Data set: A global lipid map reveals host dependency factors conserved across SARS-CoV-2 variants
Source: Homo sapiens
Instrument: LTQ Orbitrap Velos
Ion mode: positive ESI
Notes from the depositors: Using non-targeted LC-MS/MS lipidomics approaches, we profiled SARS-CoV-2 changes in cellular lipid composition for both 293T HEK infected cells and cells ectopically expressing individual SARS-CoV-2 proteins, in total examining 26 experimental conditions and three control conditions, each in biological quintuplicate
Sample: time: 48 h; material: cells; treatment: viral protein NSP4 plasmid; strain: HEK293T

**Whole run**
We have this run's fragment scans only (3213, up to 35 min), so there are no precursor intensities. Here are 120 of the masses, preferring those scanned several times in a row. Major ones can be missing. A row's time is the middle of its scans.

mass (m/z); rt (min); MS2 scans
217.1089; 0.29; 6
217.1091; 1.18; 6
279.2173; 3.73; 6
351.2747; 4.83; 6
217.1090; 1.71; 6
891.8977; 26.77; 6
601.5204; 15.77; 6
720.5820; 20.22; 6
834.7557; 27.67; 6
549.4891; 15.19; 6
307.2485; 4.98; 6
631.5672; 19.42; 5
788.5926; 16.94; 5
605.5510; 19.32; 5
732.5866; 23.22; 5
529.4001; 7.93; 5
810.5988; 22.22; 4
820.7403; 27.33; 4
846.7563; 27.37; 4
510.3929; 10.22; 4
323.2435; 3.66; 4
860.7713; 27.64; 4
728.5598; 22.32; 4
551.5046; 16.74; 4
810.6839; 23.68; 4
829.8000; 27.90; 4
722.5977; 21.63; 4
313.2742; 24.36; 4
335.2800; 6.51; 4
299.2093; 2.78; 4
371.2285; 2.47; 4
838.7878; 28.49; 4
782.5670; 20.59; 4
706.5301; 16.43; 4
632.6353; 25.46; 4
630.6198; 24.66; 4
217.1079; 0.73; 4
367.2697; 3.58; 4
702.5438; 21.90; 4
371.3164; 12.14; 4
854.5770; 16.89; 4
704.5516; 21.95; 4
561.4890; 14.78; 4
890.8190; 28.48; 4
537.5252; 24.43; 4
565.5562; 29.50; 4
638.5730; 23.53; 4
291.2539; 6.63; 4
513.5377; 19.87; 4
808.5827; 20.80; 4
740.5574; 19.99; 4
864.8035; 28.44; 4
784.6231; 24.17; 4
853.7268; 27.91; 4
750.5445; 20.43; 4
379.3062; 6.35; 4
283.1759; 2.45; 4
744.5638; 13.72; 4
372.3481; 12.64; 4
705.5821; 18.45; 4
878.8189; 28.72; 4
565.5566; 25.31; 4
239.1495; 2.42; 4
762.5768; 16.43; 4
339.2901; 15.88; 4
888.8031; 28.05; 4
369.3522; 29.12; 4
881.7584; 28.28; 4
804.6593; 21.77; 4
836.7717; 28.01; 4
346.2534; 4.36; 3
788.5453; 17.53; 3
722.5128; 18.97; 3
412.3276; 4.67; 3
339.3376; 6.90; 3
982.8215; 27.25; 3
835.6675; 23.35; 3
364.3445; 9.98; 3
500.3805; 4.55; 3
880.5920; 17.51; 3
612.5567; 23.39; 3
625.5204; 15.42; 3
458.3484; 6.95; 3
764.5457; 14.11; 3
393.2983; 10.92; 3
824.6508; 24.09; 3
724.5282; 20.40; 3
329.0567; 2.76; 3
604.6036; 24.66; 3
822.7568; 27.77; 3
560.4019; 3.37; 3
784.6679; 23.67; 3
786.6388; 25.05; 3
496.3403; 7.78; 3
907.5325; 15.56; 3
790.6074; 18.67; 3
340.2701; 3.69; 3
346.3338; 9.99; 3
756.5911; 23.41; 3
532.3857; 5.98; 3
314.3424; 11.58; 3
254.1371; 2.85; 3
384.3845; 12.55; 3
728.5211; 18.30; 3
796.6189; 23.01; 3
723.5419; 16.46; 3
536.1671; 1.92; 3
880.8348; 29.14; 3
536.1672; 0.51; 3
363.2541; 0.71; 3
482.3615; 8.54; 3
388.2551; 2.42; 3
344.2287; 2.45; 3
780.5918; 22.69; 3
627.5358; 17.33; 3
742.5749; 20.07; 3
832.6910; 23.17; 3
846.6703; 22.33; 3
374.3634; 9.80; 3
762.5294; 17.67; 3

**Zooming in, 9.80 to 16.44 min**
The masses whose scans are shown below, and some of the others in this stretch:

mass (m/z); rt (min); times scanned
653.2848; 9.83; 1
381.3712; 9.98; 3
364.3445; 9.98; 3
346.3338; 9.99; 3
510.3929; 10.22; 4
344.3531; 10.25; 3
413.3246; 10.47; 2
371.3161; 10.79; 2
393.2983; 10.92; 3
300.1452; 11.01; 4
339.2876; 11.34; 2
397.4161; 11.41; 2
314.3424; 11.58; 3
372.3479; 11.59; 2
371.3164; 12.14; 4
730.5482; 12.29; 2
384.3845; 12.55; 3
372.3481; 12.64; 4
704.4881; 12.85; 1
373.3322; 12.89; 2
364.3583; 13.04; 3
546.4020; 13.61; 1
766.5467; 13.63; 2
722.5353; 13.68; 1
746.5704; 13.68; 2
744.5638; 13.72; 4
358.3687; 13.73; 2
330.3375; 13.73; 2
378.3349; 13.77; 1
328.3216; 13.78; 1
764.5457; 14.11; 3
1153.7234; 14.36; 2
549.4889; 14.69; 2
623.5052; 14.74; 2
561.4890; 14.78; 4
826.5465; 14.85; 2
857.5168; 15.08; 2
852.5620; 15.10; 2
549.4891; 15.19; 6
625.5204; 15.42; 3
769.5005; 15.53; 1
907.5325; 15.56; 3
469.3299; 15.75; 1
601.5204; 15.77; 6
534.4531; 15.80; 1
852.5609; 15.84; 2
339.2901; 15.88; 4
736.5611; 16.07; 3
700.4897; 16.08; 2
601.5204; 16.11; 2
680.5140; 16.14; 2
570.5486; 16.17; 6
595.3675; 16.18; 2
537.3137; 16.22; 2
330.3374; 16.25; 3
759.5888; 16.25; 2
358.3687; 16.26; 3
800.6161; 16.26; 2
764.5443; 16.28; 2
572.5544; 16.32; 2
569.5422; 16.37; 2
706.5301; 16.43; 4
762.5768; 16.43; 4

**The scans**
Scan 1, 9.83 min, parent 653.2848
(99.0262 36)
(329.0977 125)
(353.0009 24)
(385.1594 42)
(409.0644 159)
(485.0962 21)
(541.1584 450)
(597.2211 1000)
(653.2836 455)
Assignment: Level 4: C36H39F3N2O6 | [M+H]+.
Peak formulas, by exact mass:
  653.2836 C36H40F3N2O6+ precursor
  597.2211 C32H32F3N2O6+ (loss of C4H8)
  541.1584 C28H24F3N2O6+

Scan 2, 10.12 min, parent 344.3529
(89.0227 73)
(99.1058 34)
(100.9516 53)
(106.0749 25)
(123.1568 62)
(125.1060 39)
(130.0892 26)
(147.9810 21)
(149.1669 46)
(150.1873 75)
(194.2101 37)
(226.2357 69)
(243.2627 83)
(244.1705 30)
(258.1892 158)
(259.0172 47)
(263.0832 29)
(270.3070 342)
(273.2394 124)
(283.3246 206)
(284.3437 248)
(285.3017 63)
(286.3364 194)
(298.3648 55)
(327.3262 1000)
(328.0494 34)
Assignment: Composition C21H46NO2+; not identified further.
Peak formulas, by exact mass:
  327.3262 C21H43O2+ (loss of NH3)

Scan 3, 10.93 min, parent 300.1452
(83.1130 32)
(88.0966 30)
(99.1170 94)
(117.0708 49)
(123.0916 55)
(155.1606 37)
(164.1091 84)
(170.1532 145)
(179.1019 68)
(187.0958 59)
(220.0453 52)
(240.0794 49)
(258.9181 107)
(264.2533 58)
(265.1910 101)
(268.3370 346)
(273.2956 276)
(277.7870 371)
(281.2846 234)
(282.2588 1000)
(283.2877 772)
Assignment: Small ions: 123.0916 C7H11N2+, 99.1170 C7H15+. Formula: undetermined. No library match.

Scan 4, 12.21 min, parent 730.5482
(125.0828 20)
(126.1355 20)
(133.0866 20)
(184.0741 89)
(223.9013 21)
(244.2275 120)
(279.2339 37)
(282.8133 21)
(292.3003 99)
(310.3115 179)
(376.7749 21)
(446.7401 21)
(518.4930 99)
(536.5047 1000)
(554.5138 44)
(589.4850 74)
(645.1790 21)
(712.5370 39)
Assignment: Likely formula C40H75NO10 ([M+H]+, ion C40H76NO10+).
Ranked candidates for C40H75NO10 [M+H]+:
  CCCCCCC=CCCCCCCCCCC(O)C(COC1OC(C(=O)O)C(O)C(O)C1O)NC(=O)C(O)CCCCCCCCCCCC, p=45%
  something else, p=55%
Peak formulas, by exact mass:
  589.4850 C37H65O5+
  554.5138 C34H68NO4+
  536.5047 C34H66NO3+
  518.4930 C34H64NO2+
  310.3115 C20H40NO+
  292.3003 C20H38N+
  244.2275 C14H30NO2+

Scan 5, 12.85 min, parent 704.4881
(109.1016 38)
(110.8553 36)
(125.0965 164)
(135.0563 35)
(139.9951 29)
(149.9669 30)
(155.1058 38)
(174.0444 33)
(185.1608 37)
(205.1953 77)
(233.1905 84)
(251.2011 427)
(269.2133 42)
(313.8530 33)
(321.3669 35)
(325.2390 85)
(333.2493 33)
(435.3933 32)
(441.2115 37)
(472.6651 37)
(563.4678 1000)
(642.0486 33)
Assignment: Composition C37H71NO9P+; not identified further. Likely class: Glycerophospholipids.
Peak formulas, by exact mass:
  563.4678 C35H63O5+
  325.2390 C19H33O4+
  251.2011 C16H27O2+
  233.1905 C16H25O+
  205.1953 C15H25+
  125.0965 C8H13O+

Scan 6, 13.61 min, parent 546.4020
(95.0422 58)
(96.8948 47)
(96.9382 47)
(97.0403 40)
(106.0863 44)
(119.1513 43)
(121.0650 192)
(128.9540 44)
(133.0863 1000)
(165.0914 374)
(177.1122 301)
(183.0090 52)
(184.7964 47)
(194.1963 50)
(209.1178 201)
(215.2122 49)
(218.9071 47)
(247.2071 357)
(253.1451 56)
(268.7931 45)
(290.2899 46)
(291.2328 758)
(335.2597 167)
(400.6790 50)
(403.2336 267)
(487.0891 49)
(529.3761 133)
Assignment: Tentatively CCCCCCCCCc1ccc(OCCOCCOCCOCCOCCOCCOCCO)cc1 or a related isomer (C29H52O8, [M+NH4]+).
Ranked candidates for C29H52O8 [M+NH4]+:
  CCCCCCCCCc1ccc(OCCOCCOCCOCCOCCOCCOCCO)cc1, p=21%
  CCCCCCC(C)(C)c1ccc(OCCOCCOCCOCCOCCOCCOCCO)cc1, p=17%
  something else, p=62%
Peak formulas, by exact mass:
  529.3761 C29H53O8+ (loss of NH3)
  403.2336 C20H35O8+
  291.2328 C19H31O2+
  247.2071 C17H27O+
  209.1178 C12H17O3+
  165.0914 C10H13O2+
  121.0650 C8H9O+

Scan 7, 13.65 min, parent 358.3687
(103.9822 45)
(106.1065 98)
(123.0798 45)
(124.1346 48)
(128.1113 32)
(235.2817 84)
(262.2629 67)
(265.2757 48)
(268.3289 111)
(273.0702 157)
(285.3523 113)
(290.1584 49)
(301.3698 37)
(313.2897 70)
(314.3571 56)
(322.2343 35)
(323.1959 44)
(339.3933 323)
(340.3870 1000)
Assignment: Tentative composition C22H48NO2+.

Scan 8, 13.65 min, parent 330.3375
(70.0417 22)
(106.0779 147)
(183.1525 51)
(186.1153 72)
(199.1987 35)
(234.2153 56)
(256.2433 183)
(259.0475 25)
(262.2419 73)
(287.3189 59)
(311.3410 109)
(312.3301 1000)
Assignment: Composition C20H44NO2+; not identified further. This scan alone may not settle the call.

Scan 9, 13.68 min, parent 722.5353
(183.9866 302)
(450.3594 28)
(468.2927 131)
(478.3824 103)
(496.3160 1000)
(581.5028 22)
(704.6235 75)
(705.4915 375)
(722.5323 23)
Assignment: Tentative composition C38H77NO9P+. Likely class: Glycerophospholipids. This scan alone may not settle the call.

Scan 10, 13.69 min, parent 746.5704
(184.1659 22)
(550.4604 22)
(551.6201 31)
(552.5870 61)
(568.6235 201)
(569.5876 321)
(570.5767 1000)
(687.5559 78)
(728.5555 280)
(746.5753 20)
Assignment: Tentative composition C41H78NO10+. The selected precursor is its M+2 isotope peak.

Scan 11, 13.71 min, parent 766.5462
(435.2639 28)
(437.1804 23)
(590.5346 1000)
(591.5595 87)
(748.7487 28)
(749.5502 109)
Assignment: Tentatively CCCCCC=CCCCCCCCCCC(O)C(COC1OC(C(=O)O)C(O)C(O)C1O)NC(=O)C(O)CCCCCCCCCCCCCC or a related isomer (C41H77NO10, [M+Na]+). Likely class: Sphingolipids. Another ion of the same compound would help confirm this.
Peak formulas, by exact mass:
  590.5346 C34H72NO6+

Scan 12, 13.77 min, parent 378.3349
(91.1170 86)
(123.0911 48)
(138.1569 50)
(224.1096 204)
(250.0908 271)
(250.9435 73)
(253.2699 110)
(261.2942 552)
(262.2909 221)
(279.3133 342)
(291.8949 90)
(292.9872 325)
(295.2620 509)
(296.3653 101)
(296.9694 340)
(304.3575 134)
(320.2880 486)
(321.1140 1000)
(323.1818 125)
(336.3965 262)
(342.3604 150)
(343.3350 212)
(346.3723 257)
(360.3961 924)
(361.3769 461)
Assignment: Composition C22H45NNaO2+; not identified further. Another ion of the same compound would help confirm this. Much of the strong signal is not assigned to this ion.

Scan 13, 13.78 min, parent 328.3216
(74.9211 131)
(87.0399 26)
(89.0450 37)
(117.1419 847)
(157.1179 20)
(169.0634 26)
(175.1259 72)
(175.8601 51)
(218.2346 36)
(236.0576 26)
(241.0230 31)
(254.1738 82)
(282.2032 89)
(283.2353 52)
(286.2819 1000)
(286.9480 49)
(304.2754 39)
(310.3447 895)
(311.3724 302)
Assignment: Composition C20H42NO2+; not identified further. Much of the strong signal is not assigned to this ion.

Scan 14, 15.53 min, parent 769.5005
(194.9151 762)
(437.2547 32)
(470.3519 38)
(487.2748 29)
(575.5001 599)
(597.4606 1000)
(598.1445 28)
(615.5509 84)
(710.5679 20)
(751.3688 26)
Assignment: Tentative composition C40H75NaO10P+. Another ion of the same compound would help confirm this.

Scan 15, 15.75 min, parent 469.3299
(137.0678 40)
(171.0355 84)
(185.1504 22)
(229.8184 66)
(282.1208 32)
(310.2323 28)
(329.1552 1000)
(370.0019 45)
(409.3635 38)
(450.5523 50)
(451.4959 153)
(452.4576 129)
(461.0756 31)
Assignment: Tentative composition C28H46NaO4+. Another ion of the same compound would help confirm this. Much of the strong signal is not assigned to this ion.

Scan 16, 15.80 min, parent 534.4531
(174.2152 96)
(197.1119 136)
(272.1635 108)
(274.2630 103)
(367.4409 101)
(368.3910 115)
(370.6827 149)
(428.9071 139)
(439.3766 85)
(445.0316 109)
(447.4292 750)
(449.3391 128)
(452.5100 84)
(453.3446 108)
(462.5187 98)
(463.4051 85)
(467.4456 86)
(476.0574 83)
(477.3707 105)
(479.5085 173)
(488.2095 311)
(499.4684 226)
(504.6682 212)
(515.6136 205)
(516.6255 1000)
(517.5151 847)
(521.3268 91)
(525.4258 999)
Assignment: Tentative composition C33H60NO4+. This scan alone may not settle the call. Much of the strong signal is not assigned to this ion.

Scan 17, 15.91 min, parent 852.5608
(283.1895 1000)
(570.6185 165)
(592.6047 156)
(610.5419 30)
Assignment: Tentative composition C43H83NO13P+. This scan alone may not settle the call.

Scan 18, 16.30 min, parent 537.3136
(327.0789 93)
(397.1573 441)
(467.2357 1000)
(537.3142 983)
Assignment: Tentative composition C33H46O4P+. Likely class: Organic phosphoric acids and derivatives.
Ranked candidates for C33H45O4P [M+H]+:
  tris[4-(2-methylbutan-2-yl)phenyl] phosphate, CCC(C)(C)c1ccc(OP(=O)(Oc2ccc(C(C)(C)CC)cc2)Oc2ccc(C(C)(C)CC)cc2)cc1, p=36%
  tris[2-(2-methylbutan-2-yl)phenyl] phosphate, CCC(C)(C)c1ccccc1OP(=O)(Oc1ccccc1C(C)(C)CC)Oc1ccccc1C(C)(C)CC, p=10%
  tris(2-pentylphenyl) phosphate, CCCCCc1ccccc1OP(=O)(Oc1ccccc1CCCCC)Oc1ccccc1CCCCC, p=4%
  tris(4-pentylphenyl) phosphate, CCCCCc1ccc(OP(=O)(Oc2ccc(CCCCC)cc2)Oc2ccc(CCCCC)cc2)cc1, p=4%
  something else, p=46%
Peak formulas, by exact mass:
  537.3142 C33H46O4P+ precursor
  467.2357 C28H36O4P+ (loss of C5H10)
  397.1573 C23H26O4P+
  327.0789 C18H16O4P+

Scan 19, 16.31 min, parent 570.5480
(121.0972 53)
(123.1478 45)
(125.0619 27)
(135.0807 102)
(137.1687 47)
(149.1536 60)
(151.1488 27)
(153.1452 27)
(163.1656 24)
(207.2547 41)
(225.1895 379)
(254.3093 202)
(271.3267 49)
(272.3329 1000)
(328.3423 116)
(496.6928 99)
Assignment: Small ions: 135.0807 C9H11O+, 121.0972 C4H13N2O2+. Formula: undetermined. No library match.

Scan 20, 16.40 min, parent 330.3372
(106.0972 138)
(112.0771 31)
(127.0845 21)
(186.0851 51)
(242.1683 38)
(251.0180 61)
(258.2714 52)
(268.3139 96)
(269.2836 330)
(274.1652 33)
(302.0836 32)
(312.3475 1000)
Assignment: Tentative composition C20H44NO2+. This scan alone may not settle the call. Much of the strong signal is not assigned to this ion.

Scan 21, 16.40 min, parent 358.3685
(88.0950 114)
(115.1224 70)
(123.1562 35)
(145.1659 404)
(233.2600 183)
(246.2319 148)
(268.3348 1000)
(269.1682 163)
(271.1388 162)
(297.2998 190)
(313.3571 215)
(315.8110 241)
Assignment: Tentative composition C22H48NO2+.

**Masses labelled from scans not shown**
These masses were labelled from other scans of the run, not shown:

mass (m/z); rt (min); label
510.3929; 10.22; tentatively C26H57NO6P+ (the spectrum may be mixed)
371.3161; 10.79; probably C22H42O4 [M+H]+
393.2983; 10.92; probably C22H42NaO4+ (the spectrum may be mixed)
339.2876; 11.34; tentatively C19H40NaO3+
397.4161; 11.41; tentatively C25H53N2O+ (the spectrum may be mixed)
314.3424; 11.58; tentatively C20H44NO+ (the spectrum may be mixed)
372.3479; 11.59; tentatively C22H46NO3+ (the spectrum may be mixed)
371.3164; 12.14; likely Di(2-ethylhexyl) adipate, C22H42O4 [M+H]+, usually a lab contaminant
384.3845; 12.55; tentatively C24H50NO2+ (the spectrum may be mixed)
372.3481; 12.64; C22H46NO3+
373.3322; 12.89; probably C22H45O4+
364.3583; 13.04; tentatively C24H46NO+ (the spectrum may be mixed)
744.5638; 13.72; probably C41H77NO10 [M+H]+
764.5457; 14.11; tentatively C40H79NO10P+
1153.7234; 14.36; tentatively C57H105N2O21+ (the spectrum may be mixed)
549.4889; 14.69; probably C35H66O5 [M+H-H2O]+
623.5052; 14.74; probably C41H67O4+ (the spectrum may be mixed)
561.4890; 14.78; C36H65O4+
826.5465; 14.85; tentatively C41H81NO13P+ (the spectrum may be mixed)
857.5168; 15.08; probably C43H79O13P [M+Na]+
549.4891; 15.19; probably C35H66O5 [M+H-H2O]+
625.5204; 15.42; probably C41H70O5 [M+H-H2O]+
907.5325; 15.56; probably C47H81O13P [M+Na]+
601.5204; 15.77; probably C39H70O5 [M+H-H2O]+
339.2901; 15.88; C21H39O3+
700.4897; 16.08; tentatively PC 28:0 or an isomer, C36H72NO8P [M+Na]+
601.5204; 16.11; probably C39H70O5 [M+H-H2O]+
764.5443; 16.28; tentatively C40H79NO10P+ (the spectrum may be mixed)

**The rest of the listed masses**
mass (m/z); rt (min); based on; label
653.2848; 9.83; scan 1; probably C36H39F3N2O6 [M+H]+
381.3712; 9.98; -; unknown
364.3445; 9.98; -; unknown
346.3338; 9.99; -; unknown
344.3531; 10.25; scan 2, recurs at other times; C21H46NO2+ (perhaps background, or a peak's tail)
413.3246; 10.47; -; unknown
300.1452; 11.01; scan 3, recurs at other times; unknown (perhaps background, or a peak's tail)
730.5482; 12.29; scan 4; probably C40H75NO10 [M+H]+
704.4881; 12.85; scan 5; C37H71NO9P+
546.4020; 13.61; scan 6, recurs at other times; tentatively CCCCCCCCCc1ccc(OCCOCCOCCOCCOCCOCCOCCO)cc1 or an isomer, C29H52O8 [M+NH4]+, usually a lab contaminant (perhaps background, or a peak's tail)
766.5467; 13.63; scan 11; tentatively CCCCCC=CCCCCCCCCCC(O)C(COC1OC(C(=O)O)C(O)C(O)C1O)NC(=O)C(O)CCCCCCCCCCCCCC or an isomer, C41H77NO10 [M+Na]+
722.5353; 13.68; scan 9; tentatively C38H77NO9P+
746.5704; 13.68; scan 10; perhaps an isotope peak of C41H78NO10+
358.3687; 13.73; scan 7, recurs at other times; tentatively C22H48NO2+ (perhaps background, or a peak's tail)
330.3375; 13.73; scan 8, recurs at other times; probably C20H44NO2+ (perhaps background, or a peak's tail)
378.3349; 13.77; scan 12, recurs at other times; probably C22H45NNaO2+ (the spectrum may be mixed) (perhaps background, or a peak's tail)
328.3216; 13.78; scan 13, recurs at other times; probably C20H42NO2+ (the spectrum may be mixed) (perhaps background, or a peak's tail)
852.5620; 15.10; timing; probably [M+NH4]+ of the molecule that gives 857.5168 (C43H79O13P)
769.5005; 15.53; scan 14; tentatively C40H75NaO10P+
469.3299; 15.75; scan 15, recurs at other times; tentatively C28H46NaO4+ (the spectrum may be mixed) (perhaps background, or a peak's tail)
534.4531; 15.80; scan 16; tentatively C33H60NO4+ (the spectrum may be mixed)
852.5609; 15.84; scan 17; tentatively C43H83NO13P+
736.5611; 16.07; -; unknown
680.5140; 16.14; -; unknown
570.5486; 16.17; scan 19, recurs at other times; unknown (perhaps background, or a peak's tail)
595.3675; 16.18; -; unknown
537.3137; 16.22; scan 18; tentatively C33H46O4P+
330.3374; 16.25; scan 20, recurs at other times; tentatively C20H44NO2+ (the spectrum may be mixed) (perhaps background, or a peak's tail)
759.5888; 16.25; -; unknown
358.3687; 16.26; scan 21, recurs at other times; tentatively C22H48NO2+ (perhaps background, or a peak's tail)
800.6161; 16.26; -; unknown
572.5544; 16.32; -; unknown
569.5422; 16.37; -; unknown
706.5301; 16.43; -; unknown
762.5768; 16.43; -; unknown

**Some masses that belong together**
- At 15.08 min, 2 masses probably come from one molecule, C43H79O13P: 857.5168 [M+Na]+ and 852.5620 [M+NH4]+.